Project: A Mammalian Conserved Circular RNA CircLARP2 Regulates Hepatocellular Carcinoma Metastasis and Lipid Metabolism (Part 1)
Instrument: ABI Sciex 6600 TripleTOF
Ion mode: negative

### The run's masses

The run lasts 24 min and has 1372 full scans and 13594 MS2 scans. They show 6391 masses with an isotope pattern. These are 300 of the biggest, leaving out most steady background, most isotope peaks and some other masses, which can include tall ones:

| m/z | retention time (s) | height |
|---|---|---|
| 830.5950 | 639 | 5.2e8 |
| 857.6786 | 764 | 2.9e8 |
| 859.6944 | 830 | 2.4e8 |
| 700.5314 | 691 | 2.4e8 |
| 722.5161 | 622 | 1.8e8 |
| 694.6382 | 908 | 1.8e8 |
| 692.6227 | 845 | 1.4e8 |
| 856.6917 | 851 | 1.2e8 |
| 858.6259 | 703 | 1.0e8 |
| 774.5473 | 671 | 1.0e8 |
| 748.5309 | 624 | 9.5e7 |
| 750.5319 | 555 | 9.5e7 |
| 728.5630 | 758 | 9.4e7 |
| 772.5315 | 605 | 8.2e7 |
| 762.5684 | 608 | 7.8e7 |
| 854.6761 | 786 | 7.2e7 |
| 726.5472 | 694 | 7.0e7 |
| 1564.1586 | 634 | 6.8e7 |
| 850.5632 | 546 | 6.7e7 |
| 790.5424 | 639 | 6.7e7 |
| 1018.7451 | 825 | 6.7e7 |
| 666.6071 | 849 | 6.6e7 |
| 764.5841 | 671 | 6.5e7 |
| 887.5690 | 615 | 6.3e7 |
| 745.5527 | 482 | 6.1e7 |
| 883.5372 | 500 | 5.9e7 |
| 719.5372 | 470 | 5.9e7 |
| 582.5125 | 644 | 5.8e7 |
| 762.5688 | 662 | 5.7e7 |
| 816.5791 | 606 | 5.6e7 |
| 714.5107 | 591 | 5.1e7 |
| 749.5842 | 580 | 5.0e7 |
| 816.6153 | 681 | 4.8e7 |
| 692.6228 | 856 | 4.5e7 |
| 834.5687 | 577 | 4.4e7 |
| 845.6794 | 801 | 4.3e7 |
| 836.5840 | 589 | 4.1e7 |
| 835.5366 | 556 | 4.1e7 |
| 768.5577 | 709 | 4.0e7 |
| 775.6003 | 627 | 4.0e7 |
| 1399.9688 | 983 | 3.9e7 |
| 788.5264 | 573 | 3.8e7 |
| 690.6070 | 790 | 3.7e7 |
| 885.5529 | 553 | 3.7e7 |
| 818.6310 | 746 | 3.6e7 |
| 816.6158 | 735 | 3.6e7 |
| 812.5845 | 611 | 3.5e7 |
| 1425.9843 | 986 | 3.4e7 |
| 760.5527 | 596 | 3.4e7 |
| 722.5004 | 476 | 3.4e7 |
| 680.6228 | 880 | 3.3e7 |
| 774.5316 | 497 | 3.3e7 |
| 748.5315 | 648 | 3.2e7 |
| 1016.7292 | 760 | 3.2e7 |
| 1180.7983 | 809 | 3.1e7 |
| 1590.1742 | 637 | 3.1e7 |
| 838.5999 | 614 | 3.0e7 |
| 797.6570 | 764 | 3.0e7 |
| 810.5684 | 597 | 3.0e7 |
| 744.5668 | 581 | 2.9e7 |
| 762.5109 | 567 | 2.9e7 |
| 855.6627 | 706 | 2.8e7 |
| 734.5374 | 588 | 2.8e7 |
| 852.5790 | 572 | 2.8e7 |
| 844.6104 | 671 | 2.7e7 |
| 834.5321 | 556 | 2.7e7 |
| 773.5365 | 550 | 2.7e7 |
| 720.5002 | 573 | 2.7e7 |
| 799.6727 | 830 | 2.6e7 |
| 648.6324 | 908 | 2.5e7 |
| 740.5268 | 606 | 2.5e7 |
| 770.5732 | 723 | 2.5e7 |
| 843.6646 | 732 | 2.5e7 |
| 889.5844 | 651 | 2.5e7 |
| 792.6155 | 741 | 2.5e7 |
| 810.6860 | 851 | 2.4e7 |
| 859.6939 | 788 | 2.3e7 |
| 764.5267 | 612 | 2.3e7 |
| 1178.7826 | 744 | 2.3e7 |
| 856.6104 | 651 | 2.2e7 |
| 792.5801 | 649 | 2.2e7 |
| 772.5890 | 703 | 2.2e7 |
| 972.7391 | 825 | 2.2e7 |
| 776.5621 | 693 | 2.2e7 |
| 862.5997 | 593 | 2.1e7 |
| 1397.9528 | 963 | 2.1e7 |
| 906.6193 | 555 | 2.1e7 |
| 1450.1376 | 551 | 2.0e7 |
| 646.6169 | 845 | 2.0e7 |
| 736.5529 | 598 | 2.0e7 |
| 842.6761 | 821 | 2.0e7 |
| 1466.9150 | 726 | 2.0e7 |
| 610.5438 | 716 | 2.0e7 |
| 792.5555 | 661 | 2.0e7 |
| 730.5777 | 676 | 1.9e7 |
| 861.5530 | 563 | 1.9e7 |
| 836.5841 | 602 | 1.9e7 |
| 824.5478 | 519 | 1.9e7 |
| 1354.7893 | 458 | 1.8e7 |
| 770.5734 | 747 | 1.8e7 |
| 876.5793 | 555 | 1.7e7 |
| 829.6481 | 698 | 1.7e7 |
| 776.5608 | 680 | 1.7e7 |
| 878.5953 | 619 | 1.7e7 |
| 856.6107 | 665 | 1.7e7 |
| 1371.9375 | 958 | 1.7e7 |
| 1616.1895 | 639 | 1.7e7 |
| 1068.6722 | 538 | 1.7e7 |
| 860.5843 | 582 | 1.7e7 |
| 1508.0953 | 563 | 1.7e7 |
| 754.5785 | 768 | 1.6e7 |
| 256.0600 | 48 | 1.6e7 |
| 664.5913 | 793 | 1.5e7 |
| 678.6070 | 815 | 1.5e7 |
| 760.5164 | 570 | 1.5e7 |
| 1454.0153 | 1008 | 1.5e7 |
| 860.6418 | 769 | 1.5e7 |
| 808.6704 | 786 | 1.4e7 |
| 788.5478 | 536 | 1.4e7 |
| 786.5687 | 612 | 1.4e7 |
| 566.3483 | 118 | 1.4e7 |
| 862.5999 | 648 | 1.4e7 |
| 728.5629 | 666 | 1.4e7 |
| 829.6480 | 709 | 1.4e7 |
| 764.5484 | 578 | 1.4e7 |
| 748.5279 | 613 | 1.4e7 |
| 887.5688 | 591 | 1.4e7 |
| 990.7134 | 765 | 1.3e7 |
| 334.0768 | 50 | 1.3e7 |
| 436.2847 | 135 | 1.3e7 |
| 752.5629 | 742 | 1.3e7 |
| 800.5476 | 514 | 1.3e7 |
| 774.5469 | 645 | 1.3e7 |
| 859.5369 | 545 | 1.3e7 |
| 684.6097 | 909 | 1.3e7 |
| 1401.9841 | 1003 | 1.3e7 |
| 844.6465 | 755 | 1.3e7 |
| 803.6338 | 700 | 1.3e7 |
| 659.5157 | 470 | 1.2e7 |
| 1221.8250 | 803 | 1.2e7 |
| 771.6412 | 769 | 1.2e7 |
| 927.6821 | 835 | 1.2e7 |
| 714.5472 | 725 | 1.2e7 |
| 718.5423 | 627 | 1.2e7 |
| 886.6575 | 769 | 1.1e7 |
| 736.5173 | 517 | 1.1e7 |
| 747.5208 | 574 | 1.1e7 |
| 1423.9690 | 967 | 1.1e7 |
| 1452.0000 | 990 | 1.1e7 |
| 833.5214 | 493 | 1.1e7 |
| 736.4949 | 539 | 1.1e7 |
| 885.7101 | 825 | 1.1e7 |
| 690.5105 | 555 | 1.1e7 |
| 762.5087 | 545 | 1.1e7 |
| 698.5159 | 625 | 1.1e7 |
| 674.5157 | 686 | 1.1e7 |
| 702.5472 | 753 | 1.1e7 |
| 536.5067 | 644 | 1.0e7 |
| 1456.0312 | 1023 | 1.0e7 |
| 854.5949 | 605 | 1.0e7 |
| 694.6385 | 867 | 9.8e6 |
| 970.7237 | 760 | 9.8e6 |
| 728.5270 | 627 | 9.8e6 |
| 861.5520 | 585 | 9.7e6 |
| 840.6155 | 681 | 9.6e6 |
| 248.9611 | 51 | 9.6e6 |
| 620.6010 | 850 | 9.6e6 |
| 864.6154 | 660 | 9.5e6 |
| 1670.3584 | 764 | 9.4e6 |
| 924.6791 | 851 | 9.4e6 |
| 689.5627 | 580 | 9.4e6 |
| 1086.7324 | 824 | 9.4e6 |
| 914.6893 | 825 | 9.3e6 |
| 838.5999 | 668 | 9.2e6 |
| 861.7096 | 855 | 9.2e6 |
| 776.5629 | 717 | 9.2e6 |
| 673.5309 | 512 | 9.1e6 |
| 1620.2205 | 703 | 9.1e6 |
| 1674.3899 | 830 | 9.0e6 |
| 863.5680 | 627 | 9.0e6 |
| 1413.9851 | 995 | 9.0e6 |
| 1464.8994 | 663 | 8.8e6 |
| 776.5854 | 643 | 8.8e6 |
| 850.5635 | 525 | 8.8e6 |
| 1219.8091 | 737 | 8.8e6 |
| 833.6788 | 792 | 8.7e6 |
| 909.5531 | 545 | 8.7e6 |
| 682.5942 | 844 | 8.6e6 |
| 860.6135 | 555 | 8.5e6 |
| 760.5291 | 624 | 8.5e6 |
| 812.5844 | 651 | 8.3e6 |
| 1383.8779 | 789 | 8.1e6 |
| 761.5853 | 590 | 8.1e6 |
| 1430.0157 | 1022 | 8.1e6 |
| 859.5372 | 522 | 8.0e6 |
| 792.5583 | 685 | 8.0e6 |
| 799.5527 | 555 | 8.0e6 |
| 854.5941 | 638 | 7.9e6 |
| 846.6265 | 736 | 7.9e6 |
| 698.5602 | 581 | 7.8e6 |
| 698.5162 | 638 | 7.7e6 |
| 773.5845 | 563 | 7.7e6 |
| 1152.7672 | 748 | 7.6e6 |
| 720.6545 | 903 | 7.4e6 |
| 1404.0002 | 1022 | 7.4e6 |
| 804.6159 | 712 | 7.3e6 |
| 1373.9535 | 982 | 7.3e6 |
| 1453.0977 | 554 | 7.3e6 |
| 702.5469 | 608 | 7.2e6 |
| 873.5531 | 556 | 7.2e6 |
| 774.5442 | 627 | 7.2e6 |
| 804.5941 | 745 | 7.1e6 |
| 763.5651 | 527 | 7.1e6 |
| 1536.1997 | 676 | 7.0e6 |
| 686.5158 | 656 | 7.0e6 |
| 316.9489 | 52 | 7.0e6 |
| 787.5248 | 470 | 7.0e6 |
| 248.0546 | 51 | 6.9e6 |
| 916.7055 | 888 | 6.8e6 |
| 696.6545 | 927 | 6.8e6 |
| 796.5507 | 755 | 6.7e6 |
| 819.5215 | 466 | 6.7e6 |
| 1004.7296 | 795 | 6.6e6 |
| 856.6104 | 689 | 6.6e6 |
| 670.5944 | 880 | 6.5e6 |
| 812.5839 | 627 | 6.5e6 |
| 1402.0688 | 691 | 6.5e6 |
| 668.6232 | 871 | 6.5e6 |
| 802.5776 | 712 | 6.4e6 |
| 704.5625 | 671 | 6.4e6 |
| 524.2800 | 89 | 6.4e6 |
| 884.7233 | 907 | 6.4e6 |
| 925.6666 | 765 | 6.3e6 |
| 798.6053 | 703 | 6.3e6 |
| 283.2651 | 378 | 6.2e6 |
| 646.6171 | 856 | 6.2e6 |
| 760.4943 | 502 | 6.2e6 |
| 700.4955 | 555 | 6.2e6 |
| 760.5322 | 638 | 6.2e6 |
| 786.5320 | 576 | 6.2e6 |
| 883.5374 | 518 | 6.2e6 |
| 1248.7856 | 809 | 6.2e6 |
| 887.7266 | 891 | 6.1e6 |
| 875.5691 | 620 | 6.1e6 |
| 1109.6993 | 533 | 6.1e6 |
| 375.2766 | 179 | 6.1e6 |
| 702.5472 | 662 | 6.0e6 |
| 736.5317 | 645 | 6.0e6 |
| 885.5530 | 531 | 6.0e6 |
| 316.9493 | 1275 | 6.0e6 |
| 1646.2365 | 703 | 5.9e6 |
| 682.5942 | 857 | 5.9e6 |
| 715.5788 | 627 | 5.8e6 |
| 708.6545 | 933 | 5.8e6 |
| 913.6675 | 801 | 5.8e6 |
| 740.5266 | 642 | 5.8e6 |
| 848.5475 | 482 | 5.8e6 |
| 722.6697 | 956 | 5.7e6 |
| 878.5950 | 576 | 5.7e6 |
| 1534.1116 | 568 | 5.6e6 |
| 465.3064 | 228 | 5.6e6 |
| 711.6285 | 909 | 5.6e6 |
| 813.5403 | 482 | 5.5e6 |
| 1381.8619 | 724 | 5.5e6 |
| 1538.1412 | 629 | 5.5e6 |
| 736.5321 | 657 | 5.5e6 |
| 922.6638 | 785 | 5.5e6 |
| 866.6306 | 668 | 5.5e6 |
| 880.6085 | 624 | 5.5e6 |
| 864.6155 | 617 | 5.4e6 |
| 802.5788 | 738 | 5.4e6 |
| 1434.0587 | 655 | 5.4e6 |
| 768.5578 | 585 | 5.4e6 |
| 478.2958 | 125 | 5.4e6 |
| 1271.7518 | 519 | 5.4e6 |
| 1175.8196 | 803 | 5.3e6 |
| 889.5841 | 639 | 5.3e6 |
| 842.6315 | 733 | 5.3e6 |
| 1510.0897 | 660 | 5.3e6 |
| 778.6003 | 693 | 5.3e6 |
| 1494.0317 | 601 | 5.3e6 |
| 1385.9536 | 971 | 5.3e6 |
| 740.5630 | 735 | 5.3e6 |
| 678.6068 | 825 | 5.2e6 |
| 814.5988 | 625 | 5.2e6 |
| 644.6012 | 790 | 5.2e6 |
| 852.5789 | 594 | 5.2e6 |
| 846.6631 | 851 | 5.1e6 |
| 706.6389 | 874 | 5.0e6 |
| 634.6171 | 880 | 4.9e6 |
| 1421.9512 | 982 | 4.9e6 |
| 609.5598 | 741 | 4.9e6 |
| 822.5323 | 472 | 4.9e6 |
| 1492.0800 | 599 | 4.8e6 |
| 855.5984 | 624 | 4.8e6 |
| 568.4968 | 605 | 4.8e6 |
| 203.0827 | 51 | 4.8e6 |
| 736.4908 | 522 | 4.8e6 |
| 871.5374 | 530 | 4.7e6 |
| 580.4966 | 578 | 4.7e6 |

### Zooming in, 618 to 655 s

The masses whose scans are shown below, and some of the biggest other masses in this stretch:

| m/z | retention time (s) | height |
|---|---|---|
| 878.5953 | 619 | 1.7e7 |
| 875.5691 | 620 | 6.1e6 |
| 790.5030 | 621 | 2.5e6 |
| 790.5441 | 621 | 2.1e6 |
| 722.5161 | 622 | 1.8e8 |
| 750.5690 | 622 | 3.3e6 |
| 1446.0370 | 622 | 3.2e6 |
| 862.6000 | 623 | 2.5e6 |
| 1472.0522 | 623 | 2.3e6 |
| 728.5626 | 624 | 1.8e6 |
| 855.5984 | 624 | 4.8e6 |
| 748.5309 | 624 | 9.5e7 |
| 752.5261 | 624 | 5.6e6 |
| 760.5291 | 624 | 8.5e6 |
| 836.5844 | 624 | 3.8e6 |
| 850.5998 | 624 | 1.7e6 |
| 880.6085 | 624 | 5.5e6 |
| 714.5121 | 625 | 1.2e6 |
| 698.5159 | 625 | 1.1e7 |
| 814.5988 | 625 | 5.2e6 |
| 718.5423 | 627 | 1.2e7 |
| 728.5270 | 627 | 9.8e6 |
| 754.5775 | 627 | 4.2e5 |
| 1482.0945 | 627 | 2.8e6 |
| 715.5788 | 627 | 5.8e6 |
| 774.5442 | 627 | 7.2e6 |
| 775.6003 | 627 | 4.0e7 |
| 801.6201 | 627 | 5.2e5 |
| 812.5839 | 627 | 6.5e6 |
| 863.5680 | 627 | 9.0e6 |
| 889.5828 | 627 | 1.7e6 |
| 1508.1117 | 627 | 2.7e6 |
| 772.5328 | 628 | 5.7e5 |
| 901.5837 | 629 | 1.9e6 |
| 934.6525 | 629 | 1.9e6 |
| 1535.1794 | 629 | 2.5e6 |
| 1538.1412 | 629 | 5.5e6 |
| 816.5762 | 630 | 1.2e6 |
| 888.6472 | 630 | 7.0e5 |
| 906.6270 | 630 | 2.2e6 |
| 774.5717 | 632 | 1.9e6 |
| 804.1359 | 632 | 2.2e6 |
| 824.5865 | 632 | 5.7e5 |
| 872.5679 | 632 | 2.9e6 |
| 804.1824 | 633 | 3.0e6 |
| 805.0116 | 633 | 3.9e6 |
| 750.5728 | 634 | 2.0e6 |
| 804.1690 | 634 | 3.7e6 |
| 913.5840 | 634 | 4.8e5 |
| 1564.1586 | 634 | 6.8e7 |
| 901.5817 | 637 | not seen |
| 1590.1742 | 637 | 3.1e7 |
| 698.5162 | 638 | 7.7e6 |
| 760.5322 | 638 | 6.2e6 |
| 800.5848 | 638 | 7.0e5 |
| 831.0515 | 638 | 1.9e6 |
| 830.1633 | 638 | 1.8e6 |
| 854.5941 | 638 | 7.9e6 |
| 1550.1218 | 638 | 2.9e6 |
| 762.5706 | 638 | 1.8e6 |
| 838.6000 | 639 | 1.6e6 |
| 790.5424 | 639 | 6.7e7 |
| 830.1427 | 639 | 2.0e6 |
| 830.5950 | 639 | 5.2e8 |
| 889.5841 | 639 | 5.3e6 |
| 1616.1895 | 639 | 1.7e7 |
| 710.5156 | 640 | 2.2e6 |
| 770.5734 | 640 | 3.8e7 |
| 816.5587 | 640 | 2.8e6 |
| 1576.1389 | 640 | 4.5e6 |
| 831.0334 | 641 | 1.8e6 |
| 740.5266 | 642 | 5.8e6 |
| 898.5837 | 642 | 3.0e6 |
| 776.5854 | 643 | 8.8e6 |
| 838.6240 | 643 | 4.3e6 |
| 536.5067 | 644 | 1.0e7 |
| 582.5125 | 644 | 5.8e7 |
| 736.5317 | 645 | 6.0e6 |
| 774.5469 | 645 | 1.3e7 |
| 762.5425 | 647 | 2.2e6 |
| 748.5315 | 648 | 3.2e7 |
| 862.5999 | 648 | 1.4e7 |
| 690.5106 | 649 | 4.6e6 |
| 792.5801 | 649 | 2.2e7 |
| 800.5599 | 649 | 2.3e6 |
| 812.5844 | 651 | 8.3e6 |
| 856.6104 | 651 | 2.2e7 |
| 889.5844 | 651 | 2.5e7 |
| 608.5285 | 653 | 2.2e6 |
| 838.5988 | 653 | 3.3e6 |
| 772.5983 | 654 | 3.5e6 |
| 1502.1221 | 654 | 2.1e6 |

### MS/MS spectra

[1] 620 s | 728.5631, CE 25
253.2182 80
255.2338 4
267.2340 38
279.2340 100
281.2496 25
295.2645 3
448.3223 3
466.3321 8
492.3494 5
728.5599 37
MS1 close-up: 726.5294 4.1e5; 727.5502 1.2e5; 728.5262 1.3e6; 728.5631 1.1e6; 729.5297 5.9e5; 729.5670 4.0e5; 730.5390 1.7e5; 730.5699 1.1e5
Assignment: Likely formula C41H80NO7P ([M-H]-, ion C41H79NO7P-). Confidence 0.96. Likely class: Glycerophospholipids.
Peak assignments: 728.5599 C41H79NO7P- (precursor); 466.3321 C23H49NO6P-; 281.2496 C18H33O2-; 279.2340 C18H31O2-; 267.2340 C17H31O2-; 255.2338 C16H31O2-; 253.2182 C16H29O2-

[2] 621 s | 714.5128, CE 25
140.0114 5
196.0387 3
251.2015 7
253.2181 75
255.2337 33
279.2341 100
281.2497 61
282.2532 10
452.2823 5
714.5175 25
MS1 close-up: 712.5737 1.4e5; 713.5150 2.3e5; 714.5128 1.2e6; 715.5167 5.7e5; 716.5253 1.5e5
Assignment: Lipid: PE 34:2 (C39H74NO8P, [M-H]-). Sum composition; the individual chains are not resolved.
Peak assignments: 714.5175 C39H73NO8P- (precursor); 281.2497 C18H33O2-; 279.2341 C18H31O2-; 255.2337 C16H31O2-; 253.2181 C16H29O2-; 251.2015 C16H27O2-; 140.0114 C2H7NO4P-

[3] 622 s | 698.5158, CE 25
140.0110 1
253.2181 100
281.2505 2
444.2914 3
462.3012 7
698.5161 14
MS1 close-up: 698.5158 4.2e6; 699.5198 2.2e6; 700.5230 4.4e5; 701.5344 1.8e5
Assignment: Lipid PE O-34:3 (C39H74NO7P, [M-H]-); chains and positions are not fixed. Confidence 0.99.
Peak assignments: 698.5161 C39H73NO7P- (precursor); 462.3012 C23H45NO6P-; 253.2181 C16H29O2-

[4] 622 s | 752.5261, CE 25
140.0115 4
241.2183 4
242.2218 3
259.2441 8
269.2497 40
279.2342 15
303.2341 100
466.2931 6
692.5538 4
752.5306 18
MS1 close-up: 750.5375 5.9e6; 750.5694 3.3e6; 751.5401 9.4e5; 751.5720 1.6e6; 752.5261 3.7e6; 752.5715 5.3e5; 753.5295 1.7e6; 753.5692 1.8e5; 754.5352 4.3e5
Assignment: Level 3: PE 17:0_20:4 | C42H76NO8P | [M-H]-. Chain lengths come from the fragments; sn-positions and double-bond positions are open.
Peak assignments: 752.5306 C42H75NO8P- (precursor); 303.2341 C20H31O2-; 279.2342 C18H31O2-; 269.2497 C17H33O2-; 259.2441 C19H31-; 140.0115 C2H7NO4P-

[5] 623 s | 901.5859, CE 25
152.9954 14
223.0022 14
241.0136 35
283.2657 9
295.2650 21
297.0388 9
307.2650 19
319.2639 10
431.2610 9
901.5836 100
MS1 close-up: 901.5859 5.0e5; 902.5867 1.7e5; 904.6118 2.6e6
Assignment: phosphatidylinositol; PI 39:3; C48H87O13P; [M-H]-. Sum composition; the individual chains are not resolved.
Peak assignments: 901.5836 C48H86O13P- (precursor); 431.2610 C29H35O3-; 307.2650 C20H35O2-; 297.0388 C9H14O9P-; 295.2650 C19H35O2-; 283.2657 C18H35O2-; 241.0136 C6H10O8P-; 223.0022 C6H8O7P-; 152.9954 C3H6O5P-

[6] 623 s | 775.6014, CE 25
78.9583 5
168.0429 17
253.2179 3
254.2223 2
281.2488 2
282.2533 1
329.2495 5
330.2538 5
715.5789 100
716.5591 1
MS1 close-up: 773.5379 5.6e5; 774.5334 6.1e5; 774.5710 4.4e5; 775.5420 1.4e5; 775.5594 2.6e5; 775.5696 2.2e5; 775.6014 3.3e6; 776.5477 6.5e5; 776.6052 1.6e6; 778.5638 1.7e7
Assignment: SM 36:1;O2, C41H83N2O6P, [M+HCOO]-; sphingomyelin by its class-specific fragments. Sum composition; the individual chains are not resolved.
Peak assignments: 715.5789 C40H80N2O6P-; 329.2495 C22H33O2-; 168.0429 C4H11NO4P-

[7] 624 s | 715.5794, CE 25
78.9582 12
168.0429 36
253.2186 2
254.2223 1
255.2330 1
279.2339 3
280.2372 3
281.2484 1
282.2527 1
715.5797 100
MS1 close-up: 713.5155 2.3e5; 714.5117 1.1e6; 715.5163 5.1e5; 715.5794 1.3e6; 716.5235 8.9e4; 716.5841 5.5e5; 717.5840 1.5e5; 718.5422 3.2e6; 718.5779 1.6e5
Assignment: Comes out with scan 6, whose fragments include this mass, so it may be a piece formed before the scan. Going by this scan only: Likely formula C40H81N2O6P ([M-H]-, ion C40H80N2O6P-). Confidence 0.96.
Peak assignments: 715.5797 C40H80N2O6P- (precursor); 279.2339 C18H31O2-; 253.2186 C16H29O2-; 168.0429 C4H11NO4P-

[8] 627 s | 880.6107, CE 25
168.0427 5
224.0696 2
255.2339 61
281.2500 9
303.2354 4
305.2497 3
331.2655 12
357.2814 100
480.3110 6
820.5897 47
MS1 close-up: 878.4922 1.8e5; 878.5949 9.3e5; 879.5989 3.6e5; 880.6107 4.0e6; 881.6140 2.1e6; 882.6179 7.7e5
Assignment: Level 3: PC 16:0_24:5 | C48H86NO8P | [M+HCOO]-.
Peak assignments: 820.5897 C47H83NO8P-; 480.3110 C23H47NO7P-; 357.2814 C24H37O2-; 331.2655 C22H35O2-; 281.2500 C18H33O2-; 255.2339 C16H31O2-; 168.0427 C4H11NO4P-

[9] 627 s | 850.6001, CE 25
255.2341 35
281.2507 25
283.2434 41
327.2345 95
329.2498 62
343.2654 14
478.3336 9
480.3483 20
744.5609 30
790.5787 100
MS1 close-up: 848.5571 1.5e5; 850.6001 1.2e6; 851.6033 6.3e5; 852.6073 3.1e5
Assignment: Losses from the precursor: C2H4O2 to 790.5787. No formula scored well. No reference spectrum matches.

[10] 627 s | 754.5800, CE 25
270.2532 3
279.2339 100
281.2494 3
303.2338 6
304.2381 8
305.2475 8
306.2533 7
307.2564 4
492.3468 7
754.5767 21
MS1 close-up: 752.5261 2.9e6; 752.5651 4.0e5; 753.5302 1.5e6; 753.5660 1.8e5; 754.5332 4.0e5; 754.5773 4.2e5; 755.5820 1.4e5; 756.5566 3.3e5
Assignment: Ion formula probably C43H81NO7P-. Confidence 0.69.
Peak assignments: 754.5767 C43H81NO7P- (precursor); 492.3468 C25H51NO6P-; 303.2338 C20H31O2-; 279.2339 C18H31O2-

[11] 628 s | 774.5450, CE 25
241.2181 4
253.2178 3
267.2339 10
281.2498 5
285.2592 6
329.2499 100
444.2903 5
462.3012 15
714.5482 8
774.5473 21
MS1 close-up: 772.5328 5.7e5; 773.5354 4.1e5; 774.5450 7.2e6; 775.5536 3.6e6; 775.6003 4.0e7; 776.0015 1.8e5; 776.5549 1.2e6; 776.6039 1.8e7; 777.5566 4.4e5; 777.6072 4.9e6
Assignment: Probably PE O-38:4, C43H80NO7P, as [M+Na-2H]-. Another ion of the same compound would help confirm this. Confidence 0.79.
Peak assignments: 774.5473 C43H78NNaO7P- (precursor); 714.5482 C40H77NO7P-; 462.3012 C23H45NO6P-; 444.2903 C23H43NO5P-; 329.2499 C22H33O2-; 285.2592 C21H33-; 281.2498 C18H33O2-; 267.2339 C17H31O2-; 241.2181 C15H29O2-

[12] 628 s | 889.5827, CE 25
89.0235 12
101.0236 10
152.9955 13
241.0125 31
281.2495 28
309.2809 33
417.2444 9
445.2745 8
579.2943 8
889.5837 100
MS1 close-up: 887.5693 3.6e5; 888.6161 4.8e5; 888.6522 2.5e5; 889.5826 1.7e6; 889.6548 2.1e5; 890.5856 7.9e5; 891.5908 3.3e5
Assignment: The fragments point to phosphatidylinositol: PI 18:1_20:1, C47H87O13P, [M-H]-.
Peak assignments: 889.5837 C47H86O13P- (precursor); 579.2943 C27H48O11P-; 445.2745 C23H42O6P-; 417.2444 C28H33O3-; 309.2809 C20H37O2-; 281.2495 C18H33O2-; 241.0125 C6H10O8P-; 152.9955 C3H6O5P-

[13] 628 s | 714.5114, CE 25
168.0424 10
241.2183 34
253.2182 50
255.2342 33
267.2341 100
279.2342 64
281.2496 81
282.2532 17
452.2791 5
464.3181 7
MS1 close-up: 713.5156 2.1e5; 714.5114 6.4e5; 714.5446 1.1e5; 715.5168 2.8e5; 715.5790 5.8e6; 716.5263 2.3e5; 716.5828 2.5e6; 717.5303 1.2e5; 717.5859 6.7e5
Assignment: Likely formula C39H74NO8P ([M-H]-, ion C39H73NO8P-). Confidence 0.98.
Peak assignments: 452.2791 C21H43NO7P-; 281.2496 C18H33O2-; 279.2342 C18H31O2-; 267.2341 C17H31O2-; 255.2342 C16H31O2-; 253.2182 C16H29O2-; 241.2183 C15H29O2-; 168.0424 C8H8O4-•

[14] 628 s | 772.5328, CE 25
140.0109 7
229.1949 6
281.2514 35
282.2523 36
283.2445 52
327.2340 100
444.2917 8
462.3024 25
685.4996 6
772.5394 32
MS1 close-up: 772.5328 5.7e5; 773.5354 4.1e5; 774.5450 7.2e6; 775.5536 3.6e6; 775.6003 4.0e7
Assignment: Likely formula C45H76NO7P ([M-H]-, ion C45H75NO7P-). Confidence 0.94. Likely class: Glycerophospholipids.
Peak assignments: 772.5394 C45H75NO7P- (precursor); 685.4996 C42H70O5P-; 462.3024 C30H40NO3-; 327.2340 C22H31O2-; 283.2445 C21H31-

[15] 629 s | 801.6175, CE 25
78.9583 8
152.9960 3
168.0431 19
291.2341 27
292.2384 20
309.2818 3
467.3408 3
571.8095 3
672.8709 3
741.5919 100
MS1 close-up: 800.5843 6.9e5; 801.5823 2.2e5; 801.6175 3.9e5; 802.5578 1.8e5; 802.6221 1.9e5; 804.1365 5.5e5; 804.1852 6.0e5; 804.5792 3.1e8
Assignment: Level 3: SM 38:2;O2 | C43H85N2O6P | [M+HCOO]-. Only the total of carbons and double bonds is known.
Peak assignments: 741.5919 C42H82N2O6P-; 291.2341 C19H31O2-; 168.0431 C4H11NO4P-; 78.9583 O3P-

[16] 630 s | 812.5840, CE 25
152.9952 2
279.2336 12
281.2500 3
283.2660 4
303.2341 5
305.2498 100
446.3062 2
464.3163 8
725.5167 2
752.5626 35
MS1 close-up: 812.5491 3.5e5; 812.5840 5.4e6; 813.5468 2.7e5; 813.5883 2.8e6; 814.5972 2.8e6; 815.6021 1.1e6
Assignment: Likely formula C44H82NO7P ([M+HCOO]-, ion C45H83NO9P-). Confidence 0.97. Likely class: Glycerophospholipids.
Peak assignments: 752.5626 C43H79NO7P-; 464.3163 C23H47NO6P-; 305.2498 C20H33O2-; 303.2341 C20H31O2-; 279.2336 C18H31O2-

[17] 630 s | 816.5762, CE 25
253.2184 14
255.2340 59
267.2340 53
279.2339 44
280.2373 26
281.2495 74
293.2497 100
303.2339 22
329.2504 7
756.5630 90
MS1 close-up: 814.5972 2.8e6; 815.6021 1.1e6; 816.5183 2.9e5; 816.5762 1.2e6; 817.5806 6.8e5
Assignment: Composition C44H83NO10P-; not identified further. Confidence 0.99. Likely class: Glycerophospholipids.
Peak assignments: 329.2504 C22H33O2-; 303.2339 C20H31O2-; 293.2497 C19H33O2-; 281.2495 C18H33O2-; 279.2339 C18H31O2-; 267.2340 C17H31O2-; 255.2340 C16H31O2-; 253.2184 C16H29O2-

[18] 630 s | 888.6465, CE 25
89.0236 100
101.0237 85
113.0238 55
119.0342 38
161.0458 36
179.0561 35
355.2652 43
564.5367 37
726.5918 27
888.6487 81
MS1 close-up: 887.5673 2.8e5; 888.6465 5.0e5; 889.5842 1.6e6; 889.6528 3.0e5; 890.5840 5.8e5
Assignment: Ion formula probably C48H90NO13-. Confidence 0.80.
Peak assignments: 888.6487 C48H90NO13- (precursor); 726.5918 C42H80NO8-; 564.5367 C36H70NO3-; 355.2652 C24H35O2-; 179.0561 C6H11O6-; 161.0458 C6H9O5-; 113.0238 C5H5O3-

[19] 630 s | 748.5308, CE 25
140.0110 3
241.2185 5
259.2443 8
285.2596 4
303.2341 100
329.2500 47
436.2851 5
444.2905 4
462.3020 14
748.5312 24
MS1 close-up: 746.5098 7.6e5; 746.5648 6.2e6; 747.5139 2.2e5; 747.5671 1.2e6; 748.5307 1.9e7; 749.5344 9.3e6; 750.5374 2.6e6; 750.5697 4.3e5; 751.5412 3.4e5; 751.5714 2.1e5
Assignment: Likely formula C43H76NO7P ([M-H]-, ion C43H75NO7P-). Confidence 1.00.
Peak assignments: 748.5312 C43H75NO7P- (precursor); 436.2851 C21H43NO6P-; 329.2500 C22H33O2-; 303.2341 C20H31O2-; 285.2596 C21H33-; 259.2443 C19H31-; 241.2185 C15H29O2-

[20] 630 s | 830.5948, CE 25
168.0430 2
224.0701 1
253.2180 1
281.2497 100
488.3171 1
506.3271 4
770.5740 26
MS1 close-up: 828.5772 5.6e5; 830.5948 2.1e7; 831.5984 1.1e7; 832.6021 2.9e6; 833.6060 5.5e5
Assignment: PC 18:1_18:1, C44H84NO8P, [M+HCOO]-; phosphatidylcholine by its class-specific fragments.
Peak assignments: 770.5740 C43H81NO8P-; 506.3271 C25H49NO7P-; 281.2497 C18H33O2-

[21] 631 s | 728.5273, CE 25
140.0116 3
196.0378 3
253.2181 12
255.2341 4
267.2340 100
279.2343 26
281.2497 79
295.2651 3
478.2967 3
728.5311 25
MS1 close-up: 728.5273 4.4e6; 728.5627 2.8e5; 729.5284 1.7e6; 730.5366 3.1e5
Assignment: [M-H]- of PE 17:1_18:1, C40H76NO8P (rule-based lipid annotation).
Peak assignments: 728.5311 C40H75NO8P- (precursor); 281.2497 C18H33O2-; 279.2343 C18H31O2-; 267.2340 C17H31O2-; 253.2181 C16H29O2-

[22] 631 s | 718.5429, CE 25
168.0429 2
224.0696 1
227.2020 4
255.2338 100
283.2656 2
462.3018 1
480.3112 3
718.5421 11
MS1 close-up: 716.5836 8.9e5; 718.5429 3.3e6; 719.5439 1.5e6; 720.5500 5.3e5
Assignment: Composition C39H77NO8P-; not identified further. Confidence 1.00. Likely class: Glycerophospholipids.
Peak assignments: 718.5421 C39H77NO8P- (precursor); 255.2338 C16H31O2-; 227.2020 C14H27O2-

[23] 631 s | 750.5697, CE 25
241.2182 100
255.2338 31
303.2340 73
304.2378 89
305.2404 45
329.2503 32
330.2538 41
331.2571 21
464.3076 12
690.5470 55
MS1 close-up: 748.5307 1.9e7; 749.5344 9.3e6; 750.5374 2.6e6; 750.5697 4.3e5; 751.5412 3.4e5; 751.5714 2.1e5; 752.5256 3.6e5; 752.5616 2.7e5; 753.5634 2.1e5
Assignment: A weak lead: PC O-31:0, C39H80NO7P, [M+HCOO]-. Confidence 0.52. The spectrum may be mixed.
Peak assignments: 690.5470 C38H77NO7P-; 329.2503 C22H33O2-; 303.2340 C20H31O2-; 255.2338 C16H31O2-; 241.2182 C15H29O2-

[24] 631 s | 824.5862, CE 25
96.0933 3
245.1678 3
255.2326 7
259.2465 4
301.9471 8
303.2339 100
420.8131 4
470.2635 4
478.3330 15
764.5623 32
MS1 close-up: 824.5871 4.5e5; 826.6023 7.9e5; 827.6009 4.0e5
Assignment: Likely formula C45H82NO7P ([M+HCOO]-, ion C46H83NO9P-). Confidence 0.95.
Peak assignments: 764.5623 C44H79NO7P-; 478.3330 C24H49NO6P-; 303.2339 C20H31O2-

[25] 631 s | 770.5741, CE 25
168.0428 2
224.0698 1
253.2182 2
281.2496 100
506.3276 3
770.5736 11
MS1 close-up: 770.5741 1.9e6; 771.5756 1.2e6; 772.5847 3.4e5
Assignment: Comes out with scan 20, which has this ion among its fragments, so it may be a piece formed before the scan. Without that clue: Likely formula C43H82NO8P ([M-H]-, ion C43H81NO8P-). Confidence 0.97. Likely class: Glycerophospholipids.
Peak assignments: 770.5736 C43H81NO8P- (precursor); 281.2496 C18H33O2-
Ranked candidates for C43H82NO8P [M-H]-: PE-NMe2(18:1(11Z)/18:1(9Z)), CCCCCCC=CCCCCCCCCCC(=O)OCC(COP(=O)(O)OCCN(C)C)OC(=O)CCCCCCCC=CCCCCCCCC, p=11%; other, p=89%

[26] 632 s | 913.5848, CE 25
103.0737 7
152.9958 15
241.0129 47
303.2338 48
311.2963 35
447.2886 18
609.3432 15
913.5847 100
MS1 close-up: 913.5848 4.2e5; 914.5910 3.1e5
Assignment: [M-H]- of PI 20:0_20:4, C49H87O13P (rule-based lipid annotation). Chain lengths come from the fragments; sn-positions and double-bond positions are open.
Peak assignments: 913.5847 C49H86O13P- (precursor); 609.3432 C29H54O11P-; 447.2886 C23H44O6P-; 311.2963 C20H39O2-; 303.2338 C20H31O2-; 241.0129 C6H10O8P-; 152.9958 C3H6O5P-

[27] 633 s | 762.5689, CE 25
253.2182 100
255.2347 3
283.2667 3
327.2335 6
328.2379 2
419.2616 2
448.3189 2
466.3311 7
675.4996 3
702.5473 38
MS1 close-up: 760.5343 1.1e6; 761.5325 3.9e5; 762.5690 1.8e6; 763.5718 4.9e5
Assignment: A weak lead: PC O-32:1, C40H80NO7P, [M+HCOO]-. Confidence 0.70.
Peak assignments: 702.5473 C39H77NO7P-; 466.3311 C23H49NO6P-; 327.2335 C22H31O2-; 253.2182 C16H29O2-

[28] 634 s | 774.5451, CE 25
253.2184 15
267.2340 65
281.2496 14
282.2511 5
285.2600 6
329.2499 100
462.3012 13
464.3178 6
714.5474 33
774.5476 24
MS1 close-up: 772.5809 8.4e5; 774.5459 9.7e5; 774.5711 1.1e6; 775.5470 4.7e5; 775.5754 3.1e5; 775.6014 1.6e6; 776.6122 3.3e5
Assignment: Probably PE O-40:7, C45H78NO7P, as [M-H]-. Confidence 0.80. The spectrum may be mixed.
Peak assignments: 774.5476 C45H77NO7P- (precursor); 464.3178 C30H42NO3-; 462.3012 C23H45NO6P-; 329.2499 C22H33O2-; 285.2600 C21H33-; 281.2496 C18H33O2-; 267.2340 C17H31O2-; 253.2184 C16H29O2-

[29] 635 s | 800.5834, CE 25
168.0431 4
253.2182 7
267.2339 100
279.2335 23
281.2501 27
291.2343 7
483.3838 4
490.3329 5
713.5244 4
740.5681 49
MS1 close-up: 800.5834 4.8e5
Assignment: Ion formula probably C44H83NO9P-.
Peak assignments: 490.3329 C25H49NO6P-; 483.3838 C25H56O6P-; 291.2343 C19H31O2-; 281.2501 C18H33O2-; 279.2335 C18H31O2-; 267.2339 C17H31O2-; 253.2182 C16H29O2-

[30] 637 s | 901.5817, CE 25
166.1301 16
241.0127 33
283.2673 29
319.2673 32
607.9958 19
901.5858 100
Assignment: Composition C48H86O13P-; not identified further. A better scan would help confirm this.

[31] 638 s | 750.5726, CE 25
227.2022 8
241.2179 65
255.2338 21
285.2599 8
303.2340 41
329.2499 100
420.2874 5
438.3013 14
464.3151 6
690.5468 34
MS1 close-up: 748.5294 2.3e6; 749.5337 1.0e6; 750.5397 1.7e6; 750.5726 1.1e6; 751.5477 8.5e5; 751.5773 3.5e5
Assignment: Candidate ion formulas, none certain: C47H76NO6-, score 0.11. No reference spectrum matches. The spectrum may be mixed.

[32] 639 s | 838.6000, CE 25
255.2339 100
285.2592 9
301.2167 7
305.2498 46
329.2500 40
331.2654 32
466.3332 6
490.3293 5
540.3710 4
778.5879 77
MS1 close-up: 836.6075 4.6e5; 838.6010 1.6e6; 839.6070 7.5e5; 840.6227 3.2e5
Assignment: Probably PC O-38:5, C46H84NO7P, as [M+HCOO]-. Confidence 0.74.
Peak assignments: 331.2654 C22H35O2-; 329.2500 C22H33O2-; 305.2498 C20H33O2-; 285.2592 C21H33-; 255.2339 C16H31O2-

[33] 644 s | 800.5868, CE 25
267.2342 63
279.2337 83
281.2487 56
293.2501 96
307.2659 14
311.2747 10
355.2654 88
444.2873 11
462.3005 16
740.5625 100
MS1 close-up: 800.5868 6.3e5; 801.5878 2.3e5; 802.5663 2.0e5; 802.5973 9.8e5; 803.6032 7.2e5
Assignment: Ion formula probably C44H83NO9P-.
Peak assignments: 740.5625 C42H79NO7P-; 462.3005 C23H45NO6P-; 355.2654 C24H35O2-; 311.2747 C23H35-; 307.2659 C20H35O2-; 293.2501 C19H33O2-; 281.2487 C18H33O2-; 279.2337 C18H31O2-; 267.2342 C17H31O2-

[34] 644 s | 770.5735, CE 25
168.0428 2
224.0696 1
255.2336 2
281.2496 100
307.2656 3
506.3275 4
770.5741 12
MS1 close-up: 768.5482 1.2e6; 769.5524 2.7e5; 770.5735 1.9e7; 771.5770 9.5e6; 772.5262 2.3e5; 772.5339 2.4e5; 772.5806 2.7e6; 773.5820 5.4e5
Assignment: This mass peaks at the same time as that of scan 20, which has this ion among its fragments, so it may be a piece broken off in the ion source. Going by this scan only: Likely formula C43H82NO8P ([M-H]-, ion C43H81NO8P-). Confidence 0.97.
Peak assignments: 770.5741 C43H81NO8P- (precursor); 281.2496 C18H33O2-
Ranked candidates for C43H82NO8P [M-H]-: PE-NMe2(18:1(11Z)/18:1(9Z)), CCCCCCC=CCCCCCCCCCC(=O)OCC(COP(=O)(O)OCCN(C)C)OC(=O)CCCCCCCC=CCCCCCCCC, p=11%; other, p=89%

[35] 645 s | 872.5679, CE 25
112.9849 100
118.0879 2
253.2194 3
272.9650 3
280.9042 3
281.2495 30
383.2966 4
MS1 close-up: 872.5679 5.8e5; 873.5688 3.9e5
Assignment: Ion formula probably C44H82F3NO10P-. Another ion of the same compound would help confirm this. Confidence 0.79.
Peak assignments: 383.2966 C26H39O2-; 281.2495 C18H33O2-

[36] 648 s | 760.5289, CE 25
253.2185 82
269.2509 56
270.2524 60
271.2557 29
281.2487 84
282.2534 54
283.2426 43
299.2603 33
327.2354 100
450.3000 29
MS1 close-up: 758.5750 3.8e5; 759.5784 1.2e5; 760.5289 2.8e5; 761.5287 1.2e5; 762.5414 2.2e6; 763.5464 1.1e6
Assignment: Composition C44H75NO7P-; not identified further. A better scan would help confirm this.

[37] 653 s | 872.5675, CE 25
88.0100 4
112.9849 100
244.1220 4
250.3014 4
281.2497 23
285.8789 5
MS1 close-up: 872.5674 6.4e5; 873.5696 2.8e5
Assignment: Probably PC 34:1, C42H82NO8P, as [M+CF3COO]-. Another ion of the same compound would help confirm this. Confidence 0.81.
Peak assignments: 281.2497 C18H33O2-

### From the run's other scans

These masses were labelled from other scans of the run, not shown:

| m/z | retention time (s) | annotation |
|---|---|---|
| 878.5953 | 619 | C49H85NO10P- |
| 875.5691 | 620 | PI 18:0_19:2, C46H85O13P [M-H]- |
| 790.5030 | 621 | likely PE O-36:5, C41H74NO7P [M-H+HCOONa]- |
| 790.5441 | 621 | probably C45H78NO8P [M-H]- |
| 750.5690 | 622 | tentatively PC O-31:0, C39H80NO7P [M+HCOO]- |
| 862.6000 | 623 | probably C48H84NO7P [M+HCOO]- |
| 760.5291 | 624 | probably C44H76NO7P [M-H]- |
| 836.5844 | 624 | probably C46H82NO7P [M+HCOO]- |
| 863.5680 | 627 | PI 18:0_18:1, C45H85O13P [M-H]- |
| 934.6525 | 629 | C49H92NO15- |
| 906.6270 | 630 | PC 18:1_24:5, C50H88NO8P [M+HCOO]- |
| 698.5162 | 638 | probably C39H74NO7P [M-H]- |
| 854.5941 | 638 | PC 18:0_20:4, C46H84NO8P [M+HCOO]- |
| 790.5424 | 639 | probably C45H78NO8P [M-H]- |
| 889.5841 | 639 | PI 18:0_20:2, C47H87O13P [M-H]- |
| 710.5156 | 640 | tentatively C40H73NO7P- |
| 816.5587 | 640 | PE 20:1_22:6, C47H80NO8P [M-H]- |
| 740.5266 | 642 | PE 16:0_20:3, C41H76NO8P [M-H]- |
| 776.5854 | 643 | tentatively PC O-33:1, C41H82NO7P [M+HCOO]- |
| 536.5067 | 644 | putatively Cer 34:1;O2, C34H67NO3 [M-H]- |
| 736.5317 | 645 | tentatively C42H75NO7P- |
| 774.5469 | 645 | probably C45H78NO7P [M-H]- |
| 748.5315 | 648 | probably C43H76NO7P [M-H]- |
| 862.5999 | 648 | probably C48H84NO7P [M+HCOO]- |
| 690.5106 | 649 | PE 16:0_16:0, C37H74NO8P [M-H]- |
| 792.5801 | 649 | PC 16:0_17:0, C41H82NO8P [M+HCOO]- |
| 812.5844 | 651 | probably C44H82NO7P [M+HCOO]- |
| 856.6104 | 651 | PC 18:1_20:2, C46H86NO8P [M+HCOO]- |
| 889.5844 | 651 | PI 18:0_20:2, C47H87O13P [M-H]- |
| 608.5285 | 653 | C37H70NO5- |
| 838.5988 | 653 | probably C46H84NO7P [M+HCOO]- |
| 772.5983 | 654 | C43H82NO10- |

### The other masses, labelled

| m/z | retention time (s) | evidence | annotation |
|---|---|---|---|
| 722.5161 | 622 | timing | probably [M-H]- of the molecule that gives 790.5030 (likely PE O-36:5) |
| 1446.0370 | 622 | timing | probably [2M-H]- of the molecule that gives 790.5030 (likely PE O-36:5) |
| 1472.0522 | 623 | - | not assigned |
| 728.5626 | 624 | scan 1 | probably C41H80NO7P [M-H]- |
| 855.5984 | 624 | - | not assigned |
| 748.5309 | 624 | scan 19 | probably C43H76NO7P [M-H]- |
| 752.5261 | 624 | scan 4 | PE 17:0_20:4, C42H76NO8P [M-H]- |
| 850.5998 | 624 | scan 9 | not assigned |
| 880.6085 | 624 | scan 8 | PC 16:0_24:5, C48H86NO8P [M+HCOO]- |
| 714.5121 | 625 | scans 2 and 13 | PE 34:2, C39H74NO8P [M-H]- |
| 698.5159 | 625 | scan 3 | PE O-34:3, C39H74NO7P [M-H]- |
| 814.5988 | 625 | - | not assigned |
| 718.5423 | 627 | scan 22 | C39H77NO8P- |
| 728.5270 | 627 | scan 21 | PE 17:1_18:1, C40H76NO8P [M-H]- |
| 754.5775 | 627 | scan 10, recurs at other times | tentatively C43H81NO7P- (perhaps background, or a peak's tail) |
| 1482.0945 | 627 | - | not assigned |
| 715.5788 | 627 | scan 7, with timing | C40H80N2O6P-, probably an in-source fragment of the molecule that gives 775.6003 (SM 36:1;O2) |
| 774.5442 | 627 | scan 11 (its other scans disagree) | likely PE O-38:4, C43H80NO7P [M+Na-2H]- |
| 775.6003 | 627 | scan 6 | SM 36:1;O2, C41H83N2O6P [M+HCOO]- |
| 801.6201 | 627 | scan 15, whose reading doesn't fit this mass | not assigned |
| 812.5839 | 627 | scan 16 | probably C44H82NO7P [M+HCOO]- |
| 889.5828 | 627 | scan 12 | PI 18:1_20:1, C47H87O13P [M-H]- |
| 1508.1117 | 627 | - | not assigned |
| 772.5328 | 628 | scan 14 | probably C45H76NO7P [M-H]- |
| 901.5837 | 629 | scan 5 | PI 39:3, C48H87O13P [M-H]- |
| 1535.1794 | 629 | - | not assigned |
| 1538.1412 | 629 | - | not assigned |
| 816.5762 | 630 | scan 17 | C44H83NO10P- |
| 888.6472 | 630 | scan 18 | tentatively C48H90NO13- |
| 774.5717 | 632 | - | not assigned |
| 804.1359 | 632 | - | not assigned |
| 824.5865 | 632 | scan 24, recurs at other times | probably C45H82NO7P [M+HCOO]- (perhaps background, or a peak's tail) |
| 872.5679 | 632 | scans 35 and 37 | likely PC 34:1, C42H82NO8P [M+CF3COO]- |
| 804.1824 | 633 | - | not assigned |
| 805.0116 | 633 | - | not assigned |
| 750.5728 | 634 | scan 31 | not assigned |
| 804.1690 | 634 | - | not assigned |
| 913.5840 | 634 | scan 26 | PI 20:0_20:4, C49H87O13P [M-H]- |
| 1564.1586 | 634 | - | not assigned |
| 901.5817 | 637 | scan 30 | probably C48H86O13P- (not in the survey scan, so doubtful) |
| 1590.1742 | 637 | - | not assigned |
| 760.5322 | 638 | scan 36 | probably C44H75NO7P- |
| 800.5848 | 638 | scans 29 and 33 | tentatively C44H83NO9P- |
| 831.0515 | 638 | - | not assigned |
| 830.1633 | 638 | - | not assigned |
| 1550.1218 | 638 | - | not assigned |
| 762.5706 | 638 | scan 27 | tentatively PC O-32:1, C40H80NO7P [M+HCOO]- |
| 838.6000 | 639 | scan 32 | likely PC O-38:5, C46H84NO7P [M+HCOO]- |
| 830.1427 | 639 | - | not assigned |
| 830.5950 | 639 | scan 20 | PC 18:1_18:1, C44H84NO8P [M+HCOO]- |
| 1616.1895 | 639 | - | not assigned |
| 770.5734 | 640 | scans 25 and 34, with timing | C43H81NO8P-, probably an in-source fragment of the molecule that gives 830.5950 (PC 18:1_18:1) |
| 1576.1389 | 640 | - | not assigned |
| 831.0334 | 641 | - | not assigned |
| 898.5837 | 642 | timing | probably [M+HCOO+HCOONa]- of the molecule that gives 830.5950 (PC 18:1_18:1) |
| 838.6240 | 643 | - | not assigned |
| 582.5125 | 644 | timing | probably [M+HCOO]- of the molecule that gives 536.5067 (putatively Cer 34:1;O2) |
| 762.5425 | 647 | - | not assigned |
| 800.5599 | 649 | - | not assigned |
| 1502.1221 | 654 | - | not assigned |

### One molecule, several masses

- At 621 s, 3 masses probably come from one molecule, likely PE O-36:5 (C41H74NO7P): 790.5030 [M-H+HCOONa]-, 722.5161 [M-H]- and 1446.0370 [2M-H]-.
- At 627 s, 2 masses probably come from one molecule, SM 36:1;O2 (C41H83N2O6P): 775.6003 [M+HCOO]- and 715.5788 fragment.
- At 639 s, 3 masses probably come from one molecule, PC 18:1_18:1 (C44H84NO8P): 830.5950 [M+HCOO]-, 898.5837 [M+HCOO+HCOONa]- and 770.5734 fragment.
- At 644 s, 2 masses probably come from one molecule, putatively Cer 34:1;O2 (C34H67NO3): 536.5067 [M-H]- and 582.5125 [M+HCOO]-.